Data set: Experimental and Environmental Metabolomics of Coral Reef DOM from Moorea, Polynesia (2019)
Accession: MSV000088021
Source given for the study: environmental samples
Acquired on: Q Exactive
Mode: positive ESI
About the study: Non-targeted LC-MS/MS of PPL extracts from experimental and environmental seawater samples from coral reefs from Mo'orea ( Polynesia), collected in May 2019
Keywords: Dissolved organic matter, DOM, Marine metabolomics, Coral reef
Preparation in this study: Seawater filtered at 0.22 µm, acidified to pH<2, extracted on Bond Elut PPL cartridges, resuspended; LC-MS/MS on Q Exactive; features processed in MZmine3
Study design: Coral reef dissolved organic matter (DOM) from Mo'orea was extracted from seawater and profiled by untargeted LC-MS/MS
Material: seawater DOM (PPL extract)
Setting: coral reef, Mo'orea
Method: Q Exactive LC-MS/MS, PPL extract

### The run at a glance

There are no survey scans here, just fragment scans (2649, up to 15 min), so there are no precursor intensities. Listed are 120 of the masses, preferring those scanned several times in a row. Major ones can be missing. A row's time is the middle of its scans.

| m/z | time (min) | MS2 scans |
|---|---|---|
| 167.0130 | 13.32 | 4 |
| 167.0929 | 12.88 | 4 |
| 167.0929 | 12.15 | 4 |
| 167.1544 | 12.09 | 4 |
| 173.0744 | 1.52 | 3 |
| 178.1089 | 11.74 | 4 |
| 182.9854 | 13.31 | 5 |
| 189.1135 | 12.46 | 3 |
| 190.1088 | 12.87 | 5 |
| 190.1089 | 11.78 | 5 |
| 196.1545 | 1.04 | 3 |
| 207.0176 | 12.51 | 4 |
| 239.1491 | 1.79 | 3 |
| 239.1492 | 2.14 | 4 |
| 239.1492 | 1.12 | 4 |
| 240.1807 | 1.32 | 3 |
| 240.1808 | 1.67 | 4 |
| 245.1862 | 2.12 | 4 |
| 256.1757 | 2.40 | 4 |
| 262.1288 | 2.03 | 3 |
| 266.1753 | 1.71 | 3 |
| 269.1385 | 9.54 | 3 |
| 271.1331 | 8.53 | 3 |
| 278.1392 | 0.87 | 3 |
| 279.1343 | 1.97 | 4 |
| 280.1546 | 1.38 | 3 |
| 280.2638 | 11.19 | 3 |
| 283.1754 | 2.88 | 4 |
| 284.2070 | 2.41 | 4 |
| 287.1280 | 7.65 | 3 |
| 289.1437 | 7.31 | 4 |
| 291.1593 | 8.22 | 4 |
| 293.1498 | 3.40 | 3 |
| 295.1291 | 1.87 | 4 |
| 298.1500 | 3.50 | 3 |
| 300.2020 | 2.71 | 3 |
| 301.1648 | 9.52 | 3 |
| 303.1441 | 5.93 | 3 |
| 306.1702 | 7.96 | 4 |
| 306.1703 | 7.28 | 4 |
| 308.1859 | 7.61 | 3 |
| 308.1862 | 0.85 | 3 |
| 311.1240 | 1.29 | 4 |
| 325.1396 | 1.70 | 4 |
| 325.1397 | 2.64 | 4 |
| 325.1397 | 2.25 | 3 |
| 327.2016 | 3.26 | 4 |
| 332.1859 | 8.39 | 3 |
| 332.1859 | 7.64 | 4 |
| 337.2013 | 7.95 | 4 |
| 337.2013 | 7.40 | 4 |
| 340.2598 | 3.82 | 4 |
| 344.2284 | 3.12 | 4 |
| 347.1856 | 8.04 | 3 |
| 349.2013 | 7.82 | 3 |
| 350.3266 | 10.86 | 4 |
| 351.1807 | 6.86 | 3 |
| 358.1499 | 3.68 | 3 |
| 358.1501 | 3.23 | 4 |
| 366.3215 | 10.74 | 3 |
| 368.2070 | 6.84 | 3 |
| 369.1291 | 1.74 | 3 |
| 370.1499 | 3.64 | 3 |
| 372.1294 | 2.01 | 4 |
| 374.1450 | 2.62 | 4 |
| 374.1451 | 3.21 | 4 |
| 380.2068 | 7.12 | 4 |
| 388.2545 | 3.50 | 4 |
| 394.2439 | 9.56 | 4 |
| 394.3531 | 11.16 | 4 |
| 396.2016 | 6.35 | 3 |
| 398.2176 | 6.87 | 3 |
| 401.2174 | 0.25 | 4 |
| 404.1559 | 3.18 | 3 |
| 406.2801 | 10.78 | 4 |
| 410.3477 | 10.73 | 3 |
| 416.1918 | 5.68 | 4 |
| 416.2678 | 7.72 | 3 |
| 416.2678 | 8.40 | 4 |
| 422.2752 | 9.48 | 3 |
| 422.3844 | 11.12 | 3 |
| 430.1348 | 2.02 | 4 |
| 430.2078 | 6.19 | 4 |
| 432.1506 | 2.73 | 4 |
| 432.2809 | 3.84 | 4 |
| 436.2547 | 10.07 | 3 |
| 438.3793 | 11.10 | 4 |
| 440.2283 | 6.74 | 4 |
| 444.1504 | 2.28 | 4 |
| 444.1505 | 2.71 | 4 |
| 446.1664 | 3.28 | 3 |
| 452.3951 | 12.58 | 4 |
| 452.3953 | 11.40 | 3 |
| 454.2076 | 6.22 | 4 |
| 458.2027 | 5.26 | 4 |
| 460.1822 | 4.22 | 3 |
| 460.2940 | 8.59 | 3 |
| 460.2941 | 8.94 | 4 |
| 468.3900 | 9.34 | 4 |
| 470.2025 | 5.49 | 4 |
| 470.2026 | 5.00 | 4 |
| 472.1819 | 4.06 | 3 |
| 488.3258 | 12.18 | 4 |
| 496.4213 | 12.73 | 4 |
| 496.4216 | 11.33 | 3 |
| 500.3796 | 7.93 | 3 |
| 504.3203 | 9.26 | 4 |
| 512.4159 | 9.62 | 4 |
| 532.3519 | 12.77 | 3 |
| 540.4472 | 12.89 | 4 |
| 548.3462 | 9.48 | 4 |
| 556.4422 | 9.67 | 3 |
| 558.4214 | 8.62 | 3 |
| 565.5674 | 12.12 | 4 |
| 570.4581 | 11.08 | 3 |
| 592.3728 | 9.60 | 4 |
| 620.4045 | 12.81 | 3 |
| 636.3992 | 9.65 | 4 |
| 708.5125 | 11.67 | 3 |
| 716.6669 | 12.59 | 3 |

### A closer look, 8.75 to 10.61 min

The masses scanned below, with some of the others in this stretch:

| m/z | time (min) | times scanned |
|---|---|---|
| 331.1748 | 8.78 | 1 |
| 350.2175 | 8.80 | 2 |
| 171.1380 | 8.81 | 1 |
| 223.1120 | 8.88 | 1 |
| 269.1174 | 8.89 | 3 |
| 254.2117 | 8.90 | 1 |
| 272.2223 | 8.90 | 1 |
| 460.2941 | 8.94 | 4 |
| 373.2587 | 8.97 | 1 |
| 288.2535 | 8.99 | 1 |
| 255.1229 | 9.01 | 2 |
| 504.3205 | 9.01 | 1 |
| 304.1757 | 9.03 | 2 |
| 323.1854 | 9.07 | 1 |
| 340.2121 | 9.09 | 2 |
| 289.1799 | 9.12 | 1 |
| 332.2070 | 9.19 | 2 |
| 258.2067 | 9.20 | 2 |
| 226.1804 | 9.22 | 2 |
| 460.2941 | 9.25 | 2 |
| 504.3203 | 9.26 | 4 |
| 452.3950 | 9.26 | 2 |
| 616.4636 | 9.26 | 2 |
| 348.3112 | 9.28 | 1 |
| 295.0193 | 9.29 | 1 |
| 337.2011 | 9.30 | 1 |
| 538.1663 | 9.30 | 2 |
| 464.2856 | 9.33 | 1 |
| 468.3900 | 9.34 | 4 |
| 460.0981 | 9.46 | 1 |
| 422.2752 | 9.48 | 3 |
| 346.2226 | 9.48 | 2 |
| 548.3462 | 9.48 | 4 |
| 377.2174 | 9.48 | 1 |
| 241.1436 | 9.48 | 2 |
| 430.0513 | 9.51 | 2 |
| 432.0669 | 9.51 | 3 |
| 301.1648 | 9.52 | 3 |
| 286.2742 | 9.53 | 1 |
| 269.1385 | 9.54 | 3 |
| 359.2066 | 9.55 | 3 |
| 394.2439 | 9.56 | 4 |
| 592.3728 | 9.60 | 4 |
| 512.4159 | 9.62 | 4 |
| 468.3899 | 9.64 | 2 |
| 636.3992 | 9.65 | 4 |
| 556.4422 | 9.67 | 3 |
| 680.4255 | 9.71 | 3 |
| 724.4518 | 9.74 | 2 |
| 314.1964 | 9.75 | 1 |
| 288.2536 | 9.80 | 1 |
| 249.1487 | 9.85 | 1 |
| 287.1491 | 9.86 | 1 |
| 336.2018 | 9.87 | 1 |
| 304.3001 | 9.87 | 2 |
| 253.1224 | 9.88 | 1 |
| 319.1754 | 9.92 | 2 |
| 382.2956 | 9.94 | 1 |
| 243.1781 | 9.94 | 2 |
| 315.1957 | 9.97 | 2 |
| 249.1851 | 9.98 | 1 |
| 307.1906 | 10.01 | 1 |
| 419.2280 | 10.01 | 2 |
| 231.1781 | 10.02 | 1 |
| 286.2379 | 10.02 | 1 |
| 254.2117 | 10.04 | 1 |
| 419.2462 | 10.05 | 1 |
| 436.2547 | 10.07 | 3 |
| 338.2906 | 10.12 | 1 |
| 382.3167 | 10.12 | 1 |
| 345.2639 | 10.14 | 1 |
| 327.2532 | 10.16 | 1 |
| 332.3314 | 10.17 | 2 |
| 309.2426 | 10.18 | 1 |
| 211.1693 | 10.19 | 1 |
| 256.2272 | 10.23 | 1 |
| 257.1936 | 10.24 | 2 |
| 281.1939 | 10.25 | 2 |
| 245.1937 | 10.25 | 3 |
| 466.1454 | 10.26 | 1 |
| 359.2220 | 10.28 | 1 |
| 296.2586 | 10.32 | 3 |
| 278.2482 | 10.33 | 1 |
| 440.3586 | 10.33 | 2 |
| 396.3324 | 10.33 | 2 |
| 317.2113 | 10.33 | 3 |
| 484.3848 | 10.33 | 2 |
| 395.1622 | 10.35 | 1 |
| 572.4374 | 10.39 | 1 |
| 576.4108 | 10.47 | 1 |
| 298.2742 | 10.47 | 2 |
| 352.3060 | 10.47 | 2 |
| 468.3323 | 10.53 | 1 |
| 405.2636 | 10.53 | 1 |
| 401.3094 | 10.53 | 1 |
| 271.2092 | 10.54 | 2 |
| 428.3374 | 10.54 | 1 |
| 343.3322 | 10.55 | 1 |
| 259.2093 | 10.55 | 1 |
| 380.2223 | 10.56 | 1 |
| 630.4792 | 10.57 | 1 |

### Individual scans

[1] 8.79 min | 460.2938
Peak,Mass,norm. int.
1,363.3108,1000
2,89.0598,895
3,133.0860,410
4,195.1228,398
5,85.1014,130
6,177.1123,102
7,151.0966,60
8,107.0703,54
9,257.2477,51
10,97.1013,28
[M+NH4]+ of C20H42O8S; probably CCCCCCCCCCCCOCCOCCOCCOCCOS(=O)(=O)O or a near isomer. Likely class: Organic sulfuric acids and derivatives.
Peak formulas, by exact mass: 363.3108 C20H43O5+ (H3NO3S lost); 257.2477 C16H33O2+; 195.1228 C8H19O5+; 177.1123 C8H17O4+; 151.0966 C6H15O4+; 133.0860 C6H13O3+; 107.0703 C4H11O3+; 89.0598 C4H9O2+; 85.1014 C6H13+

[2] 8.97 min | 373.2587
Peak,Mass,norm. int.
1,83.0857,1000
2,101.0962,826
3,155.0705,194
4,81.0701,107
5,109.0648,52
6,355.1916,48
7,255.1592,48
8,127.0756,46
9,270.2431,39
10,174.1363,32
Tentatively bis(6-hydroxyhexyl) cyclohexane-1,2-dicarboxylate, O=C(OCCCCCCO)C1CCCCC1C(=O)OCCCCCCO or a related isomer (C20H36O6, [M+H]+).
Possible structures for C20H36O6 [M+H]+ (probability): bis(6-hydroxyhexyl) cyclohexane-1,2-dicarboxylate, O=C(OCCCCCCO)C1CCCCC1C(=O)OCCCCCCO, p=0.43; other, p=0.57
Peak formulas, by exact mass: 255.1592 C14H23O4+ (C6H14O2 lost); 155.0705 C8H11O3+; 127.0756 C7H11O2+; 109.0648 C7H9O+; 101.0962 C6H13O+; 83.0857 C6H11+; 81.0701 C6H9+

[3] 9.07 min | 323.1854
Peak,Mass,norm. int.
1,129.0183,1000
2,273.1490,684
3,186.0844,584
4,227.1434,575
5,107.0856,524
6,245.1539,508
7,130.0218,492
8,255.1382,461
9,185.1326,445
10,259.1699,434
C18H27O5+; most likely C18H26O5 as [M+H]+. No structure assigned.
Peak formulas, by exact mass: 273.1490 C17H21O3+; 259.1699 C17H23O2+ (CH2O2 + H2O lost); 255.1382 C17H19O2+; 245.1539 C16H21O2+ (C2H6O3 lost); 227.1434 C16H19O+; 185.1326 C14H17+ (C4H10O5 lost); 129.0183 C5H5O4+ (C13H22O lost); 107.0856 C8H11+

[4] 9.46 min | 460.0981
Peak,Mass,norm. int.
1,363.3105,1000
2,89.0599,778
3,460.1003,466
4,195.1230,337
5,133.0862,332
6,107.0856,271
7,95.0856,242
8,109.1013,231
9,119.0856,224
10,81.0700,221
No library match. Formula: undetermined. Small ions: 133.0862 C6H13O3+, 119.0856 C9H11+, 109.1013 C8H13+, 107.0856 C8H11+, 95.0856 C7H11+, 89.0599 C4H9O2+, 81.0700 C6H9+. Commonly read as 133.0862 (polyethylene glycol unit), 89.0599 (polyethylene glycol unit), though other structures fit.

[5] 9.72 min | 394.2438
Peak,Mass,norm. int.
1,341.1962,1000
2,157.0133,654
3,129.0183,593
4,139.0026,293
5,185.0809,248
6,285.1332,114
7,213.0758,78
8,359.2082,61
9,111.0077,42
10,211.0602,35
C18H36NO8+; most likely C18H32O8 as [M+NH4]+. No structure assigned.
Peak formulas, by exact mass: 341.1962 C18H29O6+ (2 H2O + NH3 lost); 213.0758 C10H13O5+; 185.0809 C9H13O4+; 157.0133 C6H5O5+; 129.0183 C5H5O4+; 111.0077 C5H3O3+

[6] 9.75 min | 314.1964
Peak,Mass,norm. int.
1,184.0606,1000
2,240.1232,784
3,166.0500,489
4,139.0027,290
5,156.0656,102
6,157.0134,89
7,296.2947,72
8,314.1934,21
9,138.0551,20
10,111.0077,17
Ion formula C16H28NO5+; adduct and structure open.
Peak formulas, by exact mass: 314.1934 precursor; 240.1232 C12H18NO4+ (C4H10O lost); 184.0606 C8H10NO4+ (C8H18O lost); 166.0500 C8H8NO3+; 157.0134 C6H5O5+ (C10H23N lost); 156.0656 C7H10NO3+ (C9H18O2 lost)

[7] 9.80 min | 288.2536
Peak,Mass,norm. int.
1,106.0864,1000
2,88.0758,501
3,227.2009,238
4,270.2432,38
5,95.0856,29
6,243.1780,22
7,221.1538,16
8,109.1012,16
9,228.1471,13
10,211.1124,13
Lauryl diethanolamide, CCCCCCCCCCCC(=O)N(CCO)CCO or a close isomer (C16H33NO3, [M+H]+). Likely class: Fatty Acyls.
Possible structures for C16H33NO3 [M+H]+ (probability): Lauryl diethanolamide, CCCCCCCCCCCC(=O)N(CCO)CCO, p=0.10; other, p=0.90
Peak formulas, by exact mass: 227.2009 C14H27O2+ (C2H7NO lost); 106.0864 C4H12NO2+ (C12H22O lost); 88.0758 C4H10NO+

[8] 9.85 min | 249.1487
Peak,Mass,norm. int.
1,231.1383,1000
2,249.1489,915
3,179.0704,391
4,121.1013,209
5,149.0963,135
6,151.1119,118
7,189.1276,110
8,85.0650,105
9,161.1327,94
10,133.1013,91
C15H21O3+; most likely C15H20O3 as [M+H]+. No structure assigned.
Peak formulas, by exact mass: 249.1489 precursor; 231.1383 C15H19O2+ (H2O lost); 189.1276 C13H17O+ (C2H4O2 lost); 179.0704 C10H11O3+ (C5H10 lost); 161.1327 C12H17+ (C3H4O3 lost); 151.1119 C10H15O+ (C5H6O2 lost); 149.0963 C10H13O+ (C5H8O2 lost); 133.1013 C10H13+ (C5H8O3 lost); 121.1013 C9H13+ (C6H8O3 lost); 85.0650 C5H9O+ (C10H12O2 lost)

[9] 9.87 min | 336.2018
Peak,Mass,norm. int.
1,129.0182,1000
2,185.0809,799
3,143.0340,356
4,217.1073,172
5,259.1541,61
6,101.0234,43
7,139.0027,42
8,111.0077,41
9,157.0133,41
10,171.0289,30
C15H30NO7+; most likely C15H26O7 as [M+NH4]+. No structure assigned. Likely class: Carboxylic acids and derivatives.
Possible structures for C15H26O7 [M+NH4]+ (probability): CCCCOC(=O)CC(O)(CC(=O)OCCCC)C(=O)OC (in silico), p=0.08; CCCCOC(=O)CC(O)(CC(=O)OC)C(=O)OCCCC (in silico), p=0.04; other, p=0.88
Peak formulas, by exact mass: 259.1541 C13H23O5+ (C2H7NO2 lost); 217.1073 C10H17O5+ (C5H13NO2 lost); 157.0133 C6H5O5+; 143.0340 C6H7O4+; 129.0182 C5H5O4+; 111.0077 C5H3O3+; 101.0234 C4H5O3+

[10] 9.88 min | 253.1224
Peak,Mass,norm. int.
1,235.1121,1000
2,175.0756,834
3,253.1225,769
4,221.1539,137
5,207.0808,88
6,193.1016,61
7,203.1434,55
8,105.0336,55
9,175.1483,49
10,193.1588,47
C17H17O2+; most likely C17H16O2 as [M+H]+. No structure assigned.
Peak formulas, by exact mass: 253.1225 precursor; 235.1121 C17H15O+ (H2O lost); 207.0808 C15H11O+ (C2H6O lost); 193.1016 C15H13+ (C2H4O2 lost); 175.0756 C11H11O2+ (C6H6 lost); 105.0336 C7H5O+ (C10H12O lost)

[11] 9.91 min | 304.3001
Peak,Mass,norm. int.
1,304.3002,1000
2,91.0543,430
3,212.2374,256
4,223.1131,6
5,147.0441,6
Ion formula C21H38N+; adduct and structure open.
Peak formulas, by exact mass: 304.3002 precursor; 212.2374 C14H30N+ (C7H8 lost); 91.0543 C7H7+

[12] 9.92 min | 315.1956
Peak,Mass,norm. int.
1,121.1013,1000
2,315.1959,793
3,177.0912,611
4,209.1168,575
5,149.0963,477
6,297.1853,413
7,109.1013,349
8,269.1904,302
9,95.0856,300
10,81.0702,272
Ion formula C20H27O3+; adduct and structure open.
Peak formulas, by exact mass: 315.1959 precursor; 297.1853 C20H25O2+ (H2O lost); 269.1904 C19H25O+ (CH2O2 lost); 209.1168 C12H17O3+ (C8H10 lost); 177.0912 C11H13O2+ (C9H14O lost); 149.0963 C10H13O+ (C10H14O2 lost); 121.1013 C9H13+ (C11H14O3 lost); 109.1013 C8H13+; 95.0856 C7H11+; 81.0702 C6H9+

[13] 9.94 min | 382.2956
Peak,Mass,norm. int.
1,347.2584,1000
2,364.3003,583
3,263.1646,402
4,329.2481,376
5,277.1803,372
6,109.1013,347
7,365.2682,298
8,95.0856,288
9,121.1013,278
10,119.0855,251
Ion formula C22H40NO4+; adduct and structure open.
Peak formulas, by exact mass: 365.2682 C22H37O4+ (NH3 lost); 347.2584 C22H35O3+ (H2O + NH3 lost); 329.2481 C22H33O2+ (2 H2O + NH3 lost); 121.1013 C9H13+; 119.0855 C9H11+; 109.1013 C8H13+; 95.0856 C7H11+

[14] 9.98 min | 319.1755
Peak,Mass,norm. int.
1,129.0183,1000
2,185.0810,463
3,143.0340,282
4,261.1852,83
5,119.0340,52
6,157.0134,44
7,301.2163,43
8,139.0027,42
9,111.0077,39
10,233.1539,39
Elutes with scan 9, and the two masses fit one molecule, C15H26O7, as [M+NH4]+ there and [M+H]+ here. So this ion is probably C15H27O7+.
Possible structures for C15H26O7 [M+H]+ (probability): CCCCOC(=O)CC(O)(CC(=O)OCCCC)C(=O)OC (in silico), p=0.12; CCCCOC(=O)CC(O)(CC(=O)OC)C(=O)OCCCC (in silico), p=0.07; CCCCOC(CC(=O)OC)(CC(=O)OCCC)C(=O)OC, p=0.03; other, p=0.78
Peak formulas, by exact mass: 185.0810 C9H13O4+ (C6H14O3 lost); 157.0134 C6H5O5+; 143.0340 C6H7O4+ (C9H20O3 lost); 129.0183 C5H5O4+ (C10H22O3 lost); 119.0340 C4H7O4+

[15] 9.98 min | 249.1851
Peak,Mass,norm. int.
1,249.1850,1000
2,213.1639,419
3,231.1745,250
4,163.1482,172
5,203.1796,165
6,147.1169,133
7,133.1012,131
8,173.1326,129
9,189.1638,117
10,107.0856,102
Ion formula C16H25O2+; adduct and structure open.
Peak formulas, by exact mass: 249.1850 precursor; 231.1745 C16H23O+ (H2O lost); 213.1639 C16H21+ (2 H2O lost); 203.1796 C15H23+ (CH2O2 lost); 189.1638 C14H21+ (C2H4O2 lost); 173.1326 C13H17+ (C3H8O2 lost); 163.1482 C12H19+ (C4H6O2 lost); 147.1169 C11H15+ (C5H10O2 lost); 133.1012 C10H13+ (C6H12O2 lost); 107.0856 C8H11+ (C8H14O2 lost)

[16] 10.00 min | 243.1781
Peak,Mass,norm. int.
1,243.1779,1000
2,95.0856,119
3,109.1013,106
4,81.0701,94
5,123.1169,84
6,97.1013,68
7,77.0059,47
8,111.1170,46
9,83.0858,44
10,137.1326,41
Ion formula C14H27OS+; adduct and structure open.
Peak formulas, by exact mass: 243.1779 precursor; 137.1326 C10H17+ (C4H10OS lost); 123.1169 C9H15+ (C5H12OS lost); 111.1170 C8H15+ (C6H12OS lost); 109.1013 C8H13+ (C6H14OS lost); 97.1013 C7H13+ (C7H14OS lost); 95.0856 C7H11+ (C7H16OS lost); 83.0858 C6H11+ (C8H16OS lost); 81.0701 C6H9+ (C8H18OS lost); 77.0059 C2H5OS+ (C12H22 lost)

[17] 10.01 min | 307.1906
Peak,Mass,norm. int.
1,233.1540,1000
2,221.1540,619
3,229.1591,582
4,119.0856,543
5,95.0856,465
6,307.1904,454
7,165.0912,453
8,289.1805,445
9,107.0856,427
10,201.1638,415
Ion formula C18H27O4+; adduct and structure open.
Peak formulas, by exact mass: 307.1904 precursor; 289.1805 C18H25O3+ (H2O lost); 233.1540 C15H21O2+ (C3H6O2 lost); 229.1591 C16H21O+ (C2H6O3 lost); 221.1540 C14H21O2+ (C4H6O2 lost); 201.1638 C15H21+ (C3H6O4 lost); 165.0912 C10H13O2+ (C8H14O2 lost); 119.0856 C9H11+ (C9H16O4 lost); 107.0856 C8H11+; 95.0856 C7H11+

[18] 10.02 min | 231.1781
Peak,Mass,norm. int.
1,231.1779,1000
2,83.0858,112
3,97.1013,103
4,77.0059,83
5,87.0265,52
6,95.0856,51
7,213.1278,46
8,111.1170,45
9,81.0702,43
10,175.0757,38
C13H27OS+; most likely C13H26OS as [M+H]+. No structure assigned.
Peak formulas, by exact mass: 231.1779 precursor; 111.1170 C8H15+ (C5H12OS lost); 97.1013 C7H13+ (C6H14OS lost); 95.0856 C7H11+; 87.0265 C4H7S+ (C9H20O lost); 83.0858 C6H11+ (C7H16OS lost); 81.0702 C6H9+; 77.0059 C2H5OS+ (C11H22 lost)

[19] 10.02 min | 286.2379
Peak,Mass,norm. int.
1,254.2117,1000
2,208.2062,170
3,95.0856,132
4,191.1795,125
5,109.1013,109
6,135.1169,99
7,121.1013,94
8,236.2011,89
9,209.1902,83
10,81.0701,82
Ion formula C16H32NO3+; adduct and structure open.
Peak formulas, by exact mass: 254.2117 C15H28NO2+ (CH4O lost); 236.2011 C15H26NO+; 209.1902 C14H25O+ (C2H7NO2 lost); 208.2062 C14H26N+ (C2H6O3 lost); 191.1795 C14H23+; 135.1169 C10H15+; 121.1013 C9H13+; 109.1013 C8H13+ (C8H19NO3 lost); 95.0856 C7H11+ (C9H21NO3 lost); 81.0701 C6H9+

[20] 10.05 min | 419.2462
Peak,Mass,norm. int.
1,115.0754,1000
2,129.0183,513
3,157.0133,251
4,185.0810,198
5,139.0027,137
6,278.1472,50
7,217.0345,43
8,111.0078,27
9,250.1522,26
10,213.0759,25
Ion formula probably C20H36NO8+. The selected precursor is its M+1 isotope peak.

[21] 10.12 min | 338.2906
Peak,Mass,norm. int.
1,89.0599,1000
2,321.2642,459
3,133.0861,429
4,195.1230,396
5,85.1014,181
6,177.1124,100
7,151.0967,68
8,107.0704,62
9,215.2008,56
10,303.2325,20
C17H40NO5+; most likely C17H36O5 as [M+NH4]+. No structure assigned. Likely class: Organooxygen compounds.
Possible structures for C17H36O5 [M+NH4]+ (probability): 2-[2-[2-(2-nonoxyethoxy)ethoxy]ethoxy]ethanol, CCCCCCCCCOCCOCCOCCOCCO, p=0.34; 2-[2-[2-[2-(7-methyloctoxy)ethoxy]ethoxy]ethoxy]ethanol, CC(C)CCCCCCOCCOCCOCCOCCO, p=0.06; other, p=0.60
Peak formulas, by exact mass: 321.2642 C17H37O5+ (NH3 lost); 195.1230 C8H19O5+ (C9H21N lost); 151.0967 C6H15O4+ (C11H25NO lost); 107.0704 C4H11O3+; 85.1014 C6H13+

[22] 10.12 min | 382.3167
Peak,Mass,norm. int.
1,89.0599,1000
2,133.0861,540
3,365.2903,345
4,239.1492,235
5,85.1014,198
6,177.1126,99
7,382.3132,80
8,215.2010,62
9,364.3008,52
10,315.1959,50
C19H44NO6+; most likely C19H40O6 as [M+NH4]+. No structure assigned.
Peak formulas, by exact mass: 382.3132 precursor; 365.2903 C19H41O6+ (NH3 lost); 239.1492 C10H23O6+ (C9H21N lost); 177.1126 C8H17O4+; 133.0861 C6H13O3+; 89.0599 C4H9O2+; 85.1014 C6H13+

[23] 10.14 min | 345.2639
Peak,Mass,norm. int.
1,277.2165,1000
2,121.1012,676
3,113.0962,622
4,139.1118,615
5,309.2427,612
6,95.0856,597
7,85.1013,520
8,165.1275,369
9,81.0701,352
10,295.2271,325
Tentatively the lipid FA 18:1;O3 methyl ester (C19H36O5, [M+H]+).
Peak formulas, by exact mass: 309.2427 C19H33O3+ (2 H2O lost); 295.2271 C18H31O3+; 277.2165 C18H29O2+; 165.1275 C11H17O+; 139.1118 C9H15O+; 121.1012 C9H13+; 113.0962 C7H13O+; 95.0856 C7H11+; 85.1013 C6H13+; 81.0701 C6H9+

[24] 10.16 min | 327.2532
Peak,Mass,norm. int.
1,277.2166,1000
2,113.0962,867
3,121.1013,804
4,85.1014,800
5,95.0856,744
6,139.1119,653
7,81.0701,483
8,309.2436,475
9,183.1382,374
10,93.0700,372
Comes out with scan 23, and together they fit one molecule, C19H36O5, as [M+H]+ there and [M+H-H2O]+ here. So this ion is probably C19H35O4+.
Peak formulas, by exact mass: 309.2436 C19H33O3+ (H2O lost); 277.2166 C18H29O2+; 183.1382 C11H19O2+ (C8H16O2 lost); 139.1119 C9H15O+ (C10H20O3 lost); 121.1013 C9H13+; 113.0962 C7H13O+; 95.0856 C7H11+; 93.0700 C7H9+; 85.1014 C6H13+; 81.0701 C6H9+

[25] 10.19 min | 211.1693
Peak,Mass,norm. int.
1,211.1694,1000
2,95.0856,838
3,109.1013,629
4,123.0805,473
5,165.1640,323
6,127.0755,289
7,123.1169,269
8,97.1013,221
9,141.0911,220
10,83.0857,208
C13H23O2+; most likely C13H22O2 as [M+H]+. No structure assigned.
Peak formulas, by exact mass: 211.1694 precursor; 165.1640 C12H21+ (CH2O2 lost); 141.0911 C8H13O2+ (C5H10 lost); 127.0755 C7H11O2+ (C6H12 lost); 123.1169 C9H15+ (C4H8O2 lost); 123.0805 C8H11O+ (C5H12O lost); 109.1013 C8H13+ (C5H10O2 lost); 97.1013 C7H13+ (C6H10O2 lost); 95.0856 C7H11+ (C6H12O2 lost); 83.0857 C6H11+ (C7H12O2 lost)

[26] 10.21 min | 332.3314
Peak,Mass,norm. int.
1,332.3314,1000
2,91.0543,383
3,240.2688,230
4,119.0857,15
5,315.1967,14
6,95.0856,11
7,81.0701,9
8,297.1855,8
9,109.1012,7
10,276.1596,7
Ion formula C23H42N+; adduct and structure open. Likely class: Benzene and substituted derivatives.
Peak formulas, by exact mass: 332.3314 precursor; 240.2688 C16H34N+ (C7H8 lost); 91.0543 C7H7+

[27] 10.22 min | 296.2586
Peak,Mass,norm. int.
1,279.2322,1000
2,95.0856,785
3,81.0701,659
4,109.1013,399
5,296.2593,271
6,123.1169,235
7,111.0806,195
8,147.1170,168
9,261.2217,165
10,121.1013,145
Ion formula C18H34NO2+; adduct and structure open.
Peak formulas, by exact mass: 296.2593 precursor; 279.2322 C18H31O2+ (NH3 lost); 261.2217 C18H29O+ (H2O + NH3 lost); 147.1170 C11H15+; 123.1169 C9H15+ (C9H19NO2 lost); 121.1013 C9H13+ (C9H21NO2 lost); 111.0806 C7H11O+ (C11H23NO lost); 109.1013 C8H13+ (C10H21NO2 lost); 95.0856 C7H11+; 81.0701 C6H9+

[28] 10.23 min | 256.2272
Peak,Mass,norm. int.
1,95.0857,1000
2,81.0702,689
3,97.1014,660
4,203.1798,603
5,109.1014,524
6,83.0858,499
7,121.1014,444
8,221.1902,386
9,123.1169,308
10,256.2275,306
Ion formula C15H30NO2+; adduct and structure open.
Peak formulas, by exact mass: 256.2275 precursor; 221.1902 C15H25O+ (H2O + NH3 lost); 203.1798 C15H23+ (2 H2O + NH3 lost); 123.1169 C9H15+ (C6H15NO2 lost); 121.1014 C9H13+; 109.1014 C8H13+ (C7H17NO2 lost); 97.1014 C7H13+ (C8H17NO2 lost); 95.0857 C7H11+ (C8H19NO2 lost); 83.0858 C6H11+ (C9H19NO2 lost); 81.0702 C6H9+ (C9H21NO2 lost)

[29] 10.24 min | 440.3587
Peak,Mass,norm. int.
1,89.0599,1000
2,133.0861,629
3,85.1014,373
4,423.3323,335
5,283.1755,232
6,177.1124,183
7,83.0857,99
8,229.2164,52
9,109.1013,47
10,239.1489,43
C22H50NO7+; most likely C22H46O7 as [M+NH4]+. No structure assigned. Likely class: Organooxygen compounds.
Possible structures for C22H46O7 [M+NH4]+ (probability): CCCCCCCCCCOCCOCCOCCOCCOCCOCCO, p=0.44; CC(C)CCCCCCCOCCOCCOCCOCCOCCOCCO, p=0.05; other, p=0.51
Peak formulas, by exact mass: 423.3323 C22H47O7+ (NH3 lost); 283.1755 C12H27O7+ (C10H23N lost); 239.1489 C10H23O6+; 229.2164 C14H29O2+; 177.1124 C8H17O4+; 133.0861 C6H13O3+; 109.1013 C8H13+; 89.0599 C4H9O2+; 85.1014 C6H13+; 83.0857 C6H11+

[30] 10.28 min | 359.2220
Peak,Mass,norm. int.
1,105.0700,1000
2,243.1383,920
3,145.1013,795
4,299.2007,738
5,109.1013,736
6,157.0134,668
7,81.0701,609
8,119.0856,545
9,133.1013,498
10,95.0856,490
Ion formula C22H31O4+; adduct and structure open.
Peak formulas, by exact mass: 299.2007 C20H27O2+ (C2H4O2 lost); 243.1383 C16H19O2+ (C6H12O2 lost); 145.1013 C11H13+; 133.1013 C10H13+; 119.0856 C9H11+; 109.1013 C8H13+; 105.0700 C8H9+; 95.0856 C7H11+; 81.0701 C6H9+

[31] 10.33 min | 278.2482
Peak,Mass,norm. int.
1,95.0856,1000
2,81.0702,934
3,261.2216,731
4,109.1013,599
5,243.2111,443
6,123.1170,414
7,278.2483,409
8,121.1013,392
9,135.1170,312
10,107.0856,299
Ion formula C18H32NO+; adduct and structure open.
Peak formulas, by exact mass: 278.2483 precursor; 261.2216 C18H29O+ (NH3 lost); 243.2111 C18H27+ (H2O + NH3 lost); 135.1170 C10H15+ (C8H17NO lost); 123.1170 C9H15+ (C9H17NO lost); 121.1013 C9H13+ (C9H19NO lost); 109.1013 C8H13+ (C10H19NO lost); 107.0856 C8H11+ (C10H21NO lost); 95.0856 C7H11+ (C11H21NO lost); 81.0702 C6H9+ (C12H23NO lost)

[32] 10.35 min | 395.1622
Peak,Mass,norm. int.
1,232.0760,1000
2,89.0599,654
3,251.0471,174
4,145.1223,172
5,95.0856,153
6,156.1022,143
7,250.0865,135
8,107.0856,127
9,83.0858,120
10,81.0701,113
Ion formula probably C22H28KO4+. This ion alone may not settle the call.
Peak formulas, by exact mass: 251.0471 C14H12KO2+ (C8H16O2 lost); 145.1223 C8H17O2+; 107.0856 C8H11+; 95.0856 C7H11+; 83.0858 C6H11+; 81.0701 C6H9+

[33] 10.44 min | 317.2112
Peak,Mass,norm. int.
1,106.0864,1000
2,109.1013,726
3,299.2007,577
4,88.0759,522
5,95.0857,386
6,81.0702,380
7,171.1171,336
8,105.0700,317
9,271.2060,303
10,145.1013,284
Ion formula C20H29O3+; adduct and structure open.
Peak formulas, by exact mass: 299.2007 C20H27O2+ (H2O lost); 271.2060 C19H27O+ (CH2O2 lost); 171.1171 C13H15+ (C7H14O3 lost); 145.1013 C11H13+ (C9H16O3 lost); 109.1013 C8H13+; 105.0700 C8H9+; 95.0857 C7H11+; 81.0702 C6H9+

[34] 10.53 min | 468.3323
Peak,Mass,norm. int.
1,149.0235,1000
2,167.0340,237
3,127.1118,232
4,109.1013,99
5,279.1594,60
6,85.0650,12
Ion formula probably C26H46NO6+.
Peak formulas, by exact mass: 279.1594 C16H23O4+ (C10H23NO2 lost); 167.0340 C8H7O4+; 149.0235 C8H5O3+; 127.1118 C8H15O+; 109.1013 C8H13+

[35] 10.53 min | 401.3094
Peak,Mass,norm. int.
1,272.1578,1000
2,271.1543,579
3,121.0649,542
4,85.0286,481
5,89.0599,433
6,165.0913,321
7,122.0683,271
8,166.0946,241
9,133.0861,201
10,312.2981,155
C22H42NO5+; most likely C22H38O5 as [M+NH4]+. No structure assigned. The selected precursor is its M+1 isotope peak.

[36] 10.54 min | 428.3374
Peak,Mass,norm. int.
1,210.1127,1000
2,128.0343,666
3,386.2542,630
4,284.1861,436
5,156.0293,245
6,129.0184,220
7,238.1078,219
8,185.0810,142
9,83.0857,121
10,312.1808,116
Ion formula C24H46NO5+; adduct and structure open. A better scan would help confirm this.
Peak formulas, by exact mass: 284.1861 C15H26NO4+ (C9H20O lost); 210.1127 C11H16NO3+; 185.0810 C9H13O4+; 156.0293 C6H6NO4+; 129.0184 C5H5O4+; 83.0857 C6H11+

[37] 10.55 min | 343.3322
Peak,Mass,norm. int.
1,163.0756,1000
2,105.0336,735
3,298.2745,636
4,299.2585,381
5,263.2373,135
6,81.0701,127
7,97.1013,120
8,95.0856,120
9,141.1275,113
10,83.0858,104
Ion formula probably C20H43N2O2+. The call may need more than this one scan.

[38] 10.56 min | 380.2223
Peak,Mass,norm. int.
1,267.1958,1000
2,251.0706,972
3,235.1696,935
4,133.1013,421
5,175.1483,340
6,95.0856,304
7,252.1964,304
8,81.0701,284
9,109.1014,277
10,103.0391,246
Ion formula C24H30NO3+; adduct and structure open.
Peak formulas, by exact mass: 251.0706 C16H11O3+ (C8H19N lost); 235.1696 C15H23O2+ (C9H7NO lost); 175.1483 C13H19+; 133.1013 C10H13+; 109.1014 C8H13+; 103.0391 C4H7O3+; 95.0856 C7H11+; 81.0701 C6H9+

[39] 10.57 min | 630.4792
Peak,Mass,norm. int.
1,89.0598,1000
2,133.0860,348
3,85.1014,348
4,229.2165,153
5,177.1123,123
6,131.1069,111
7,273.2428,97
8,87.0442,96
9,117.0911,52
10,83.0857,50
Tentatively CCCCCCCCCCCOCCOCCOCCOCCOCCOCCOCCOCCOCCOCCO or a related isomer (C31H64O11, [M+NH4]+). Likely class: Organooxygen compounds.
Peak formulas, by exact mass: 273.2428 C16H33O3+; 229.2165 C14H29O2+; 177.1123 C8H17O4+; 133.0860 C6H13O3+; 131.1069 C7H15O2+; 117.0911 C6H13O2+; 89.0598 C4H9O2+; 87.0442 C4H7O2+; 85.1014 C6H13+; 83.0857 C6H11+

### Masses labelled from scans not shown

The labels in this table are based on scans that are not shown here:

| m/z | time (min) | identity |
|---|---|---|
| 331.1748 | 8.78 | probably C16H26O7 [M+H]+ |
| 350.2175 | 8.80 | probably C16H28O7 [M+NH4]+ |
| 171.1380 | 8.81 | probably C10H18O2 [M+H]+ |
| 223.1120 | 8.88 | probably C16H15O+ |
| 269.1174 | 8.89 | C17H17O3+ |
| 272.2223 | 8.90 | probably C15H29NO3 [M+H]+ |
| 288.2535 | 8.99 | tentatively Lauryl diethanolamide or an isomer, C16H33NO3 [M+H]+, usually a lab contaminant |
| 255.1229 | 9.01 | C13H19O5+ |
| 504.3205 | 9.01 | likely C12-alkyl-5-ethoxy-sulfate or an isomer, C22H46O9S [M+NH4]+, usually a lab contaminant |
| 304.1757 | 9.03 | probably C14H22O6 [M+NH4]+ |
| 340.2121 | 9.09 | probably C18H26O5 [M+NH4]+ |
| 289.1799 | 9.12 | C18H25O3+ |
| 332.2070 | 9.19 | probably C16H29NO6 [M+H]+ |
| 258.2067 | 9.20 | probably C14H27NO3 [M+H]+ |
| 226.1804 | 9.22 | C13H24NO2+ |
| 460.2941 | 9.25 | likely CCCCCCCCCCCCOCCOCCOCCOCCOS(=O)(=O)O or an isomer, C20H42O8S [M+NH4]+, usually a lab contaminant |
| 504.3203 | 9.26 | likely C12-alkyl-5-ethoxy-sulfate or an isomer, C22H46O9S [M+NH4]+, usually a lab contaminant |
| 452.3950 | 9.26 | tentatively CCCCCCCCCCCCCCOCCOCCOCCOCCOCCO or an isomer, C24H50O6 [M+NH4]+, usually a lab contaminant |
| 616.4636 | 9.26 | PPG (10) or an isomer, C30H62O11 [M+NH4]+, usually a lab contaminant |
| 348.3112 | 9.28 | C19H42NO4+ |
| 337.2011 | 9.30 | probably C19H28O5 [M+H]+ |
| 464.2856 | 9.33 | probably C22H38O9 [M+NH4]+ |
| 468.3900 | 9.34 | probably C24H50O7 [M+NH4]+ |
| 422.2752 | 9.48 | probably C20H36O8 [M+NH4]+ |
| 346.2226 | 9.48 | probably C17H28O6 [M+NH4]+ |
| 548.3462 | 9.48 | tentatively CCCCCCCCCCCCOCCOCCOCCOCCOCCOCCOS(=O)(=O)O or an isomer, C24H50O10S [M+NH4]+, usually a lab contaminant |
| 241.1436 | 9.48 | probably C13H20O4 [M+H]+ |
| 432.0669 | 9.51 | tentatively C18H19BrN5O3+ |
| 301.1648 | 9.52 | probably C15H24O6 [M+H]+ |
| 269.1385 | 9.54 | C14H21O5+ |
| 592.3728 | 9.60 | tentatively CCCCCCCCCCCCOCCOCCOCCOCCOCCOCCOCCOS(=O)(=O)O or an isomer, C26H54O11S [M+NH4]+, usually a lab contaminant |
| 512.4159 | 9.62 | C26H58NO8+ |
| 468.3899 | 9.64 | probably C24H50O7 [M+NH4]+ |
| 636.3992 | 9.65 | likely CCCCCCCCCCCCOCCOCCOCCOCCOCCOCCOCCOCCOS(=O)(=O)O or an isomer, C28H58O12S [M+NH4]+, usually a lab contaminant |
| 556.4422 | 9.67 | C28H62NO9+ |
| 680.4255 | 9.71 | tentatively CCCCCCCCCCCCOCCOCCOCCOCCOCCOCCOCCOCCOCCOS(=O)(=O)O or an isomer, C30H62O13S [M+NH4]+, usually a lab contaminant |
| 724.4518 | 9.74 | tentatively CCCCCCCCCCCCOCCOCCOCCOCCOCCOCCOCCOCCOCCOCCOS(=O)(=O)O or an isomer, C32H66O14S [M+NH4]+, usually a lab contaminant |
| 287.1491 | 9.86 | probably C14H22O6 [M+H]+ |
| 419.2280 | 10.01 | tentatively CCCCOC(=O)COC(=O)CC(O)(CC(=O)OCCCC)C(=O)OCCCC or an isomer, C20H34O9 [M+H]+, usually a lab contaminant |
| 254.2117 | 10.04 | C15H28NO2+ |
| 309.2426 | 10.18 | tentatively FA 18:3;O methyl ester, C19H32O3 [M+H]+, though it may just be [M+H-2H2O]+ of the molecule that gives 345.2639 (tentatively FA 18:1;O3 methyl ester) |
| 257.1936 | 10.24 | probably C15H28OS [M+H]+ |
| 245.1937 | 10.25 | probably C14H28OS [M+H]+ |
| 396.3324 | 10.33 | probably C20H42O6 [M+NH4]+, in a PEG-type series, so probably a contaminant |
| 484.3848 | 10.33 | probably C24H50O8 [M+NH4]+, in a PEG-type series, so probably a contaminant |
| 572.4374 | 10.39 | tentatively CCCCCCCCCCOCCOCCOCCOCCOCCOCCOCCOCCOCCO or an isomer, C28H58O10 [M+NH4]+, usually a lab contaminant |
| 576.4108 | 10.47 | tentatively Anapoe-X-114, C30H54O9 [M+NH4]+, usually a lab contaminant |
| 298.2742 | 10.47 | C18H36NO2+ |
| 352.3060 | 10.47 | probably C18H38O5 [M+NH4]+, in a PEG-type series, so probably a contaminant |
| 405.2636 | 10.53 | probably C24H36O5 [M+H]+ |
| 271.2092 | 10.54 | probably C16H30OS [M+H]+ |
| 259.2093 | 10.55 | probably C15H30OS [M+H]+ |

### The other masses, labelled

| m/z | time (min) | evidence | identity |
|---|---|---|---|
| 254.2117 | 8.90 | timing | probably [M+H-H2O]+ of the molecule that gives 272.2223 (C15H29NO3) |
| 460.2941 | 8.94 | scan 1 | likely CCCCCCCCCCCCOCCOCCOCCOCCOS(=O)(=O)O or an isomer, C20H42O8S [M+NH4]+, usually a lab contaminant |
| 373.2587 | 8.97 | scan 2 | tentatively bis(6-hydroxyhexyl) cyclohexane-1,2-dicarboxylate or an isomer, C20H36O6 [M+H]+ |
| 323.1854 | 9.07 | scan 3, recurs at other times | probably C18H26O5 [M+H]+ (perhaps background, or a peak's tail) |
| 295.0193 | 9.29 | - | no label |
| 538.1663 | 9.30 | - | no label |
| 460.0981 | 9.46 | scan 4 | no label |
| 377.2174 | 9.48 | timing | probably [M+H]+ of the molecule that gives 394.2439 (C18H32O8) |
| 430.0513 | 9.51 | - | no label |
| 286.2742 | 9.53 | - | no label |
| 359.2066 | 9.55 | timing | probably [M+H-H2O]+ of the molecule that gives 394.2439 (C18H32O8) |
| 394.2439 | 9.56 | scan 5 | probably C18H32O8 [M+NH4]+ |
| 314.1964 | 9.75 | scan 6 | C16H28NO5+ |
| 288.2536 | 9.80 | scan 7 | Lauryl diethanolamide or an isomer, C16H33NO3 [M+H]+, usually a lab contaminant |
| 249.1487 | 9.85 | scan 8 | probably C15H20O3 [M+H]+ |
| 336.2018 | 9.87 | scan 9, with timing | probably [M+NH4]+ of the molecule that gives 319.1754 (C15H26O7) |
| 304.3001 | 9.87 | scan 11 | C21H38N+ |
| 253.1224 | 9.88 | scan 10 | probably C17H16O2 [M+H]+ |
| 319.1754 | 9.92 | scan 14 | probably C15H26O7 [M+H]+ |
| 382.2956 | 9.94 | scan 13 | C22H40NO4+ |
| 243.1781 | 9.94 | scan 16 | C14H27OS+ |
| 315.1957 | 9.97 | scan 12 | C20H27O3+ |
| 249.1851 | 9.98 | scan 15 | C16H25O2+ |
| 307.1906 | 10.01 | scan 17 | C18H27O4+ |
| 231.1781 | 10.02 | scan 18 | probably C13H26OS [M+H]+ |
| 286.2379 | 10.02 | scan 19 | C16H32NO3+ |
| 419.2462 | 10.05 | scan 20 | perhaps an isotope peak of C20H36NO8+ |
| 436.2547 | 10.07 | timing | probably [M+NH4]+ of the molecule that gives 419.2280 (C20H34O9), usually a lab contaminant |
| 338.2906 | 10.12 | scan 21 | probably C17H36O5 [M+NH4]+ |
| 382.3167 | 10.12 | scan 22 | probably C19H40O6 [M+NH4]+ |
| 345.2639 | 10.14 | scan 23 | tentatively FA 18:1;O3 methyl ester, C19H36O5 [M+H]+ |
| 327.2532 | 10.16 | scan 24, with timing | probably [M+H-H2O]+ of the molecule that gives 345.2639 (tentatively FA 18:1;O3 methyl ester) |
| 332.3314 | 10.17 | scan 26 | C23H42N+ |
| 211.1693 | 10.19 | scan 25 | probably C13H22O2 [M+H]+ |
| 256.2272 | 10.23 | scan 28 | C15H30NO2+ |
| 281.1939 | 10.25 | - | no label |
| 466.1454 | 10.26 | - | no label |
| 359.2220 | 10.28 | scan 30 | C22H31O4+ |
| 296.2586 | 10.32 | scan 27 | C18H34NO2+ |
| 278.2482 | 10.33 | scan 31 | C18H32NO+ |
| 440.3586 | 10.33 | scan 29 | probably C22H46O7 [M+NH4]+, in a PEG-type series, so probably a contaminant |
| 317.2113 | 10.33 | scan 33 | C20H29O3+ |
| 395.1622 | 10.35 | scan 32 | tentatively C22H28KO4+ |
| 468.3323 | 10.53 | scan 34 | tentatively C26H46NO6+ |
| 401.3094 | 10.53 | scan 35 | perhaps an isotope peak of C22H42NO5+ |
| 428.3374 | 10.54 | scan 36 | probably C24H46NO5+ |
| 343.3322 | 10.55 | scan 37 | tentatively C20H43N2O2+ |
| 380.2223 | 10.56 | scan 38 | C24H30NO3+ |
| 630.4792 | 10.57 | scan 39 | tentatively CCCCCCCCCCCOCCOCCOCCOCCOCCOCCOCCOCCOCCOCCO or an isomer, C31H64O11 [M+NH4]+, usually a lab contaminant |

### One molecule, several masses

- At 8.90 min, 2 masses probably come from one molecule, C15H29NO3: 272.2223 [M+H]+ and 254.2117 [M+H-H2O]+.
- At 9.56 min, 3 masses probably come from one molecule, C18H32O8: 394.2439 [M+NH4]+, 377.2174 [M+H]+ and 359.2066 [M+H-H2O]+.
- At 9.92 min, 2 masses probably come from one molecule, C15H26O7: 319.1754 [M+H]+ and 336.2018 [M+NH4]+.
- At 10.01 min, 2 masses probably come from one molecule, tentatively CCCCOC(=O)COC(=O)CC(O)(CC(=O)OCCCC)C(=O)OCCCC or an isomer (C20H34O9), usually a lab contaminant: 419.2280 [M+H]+ and 436.2547 [M+NH4]+.
- At 10.14 min, 2 masses probably come from one molecule, tentatively FA 18:1;O3 methyl ester (C19H36O5): 345.2639 [M+H]+ and 327.2532 [M+H-H2O]+.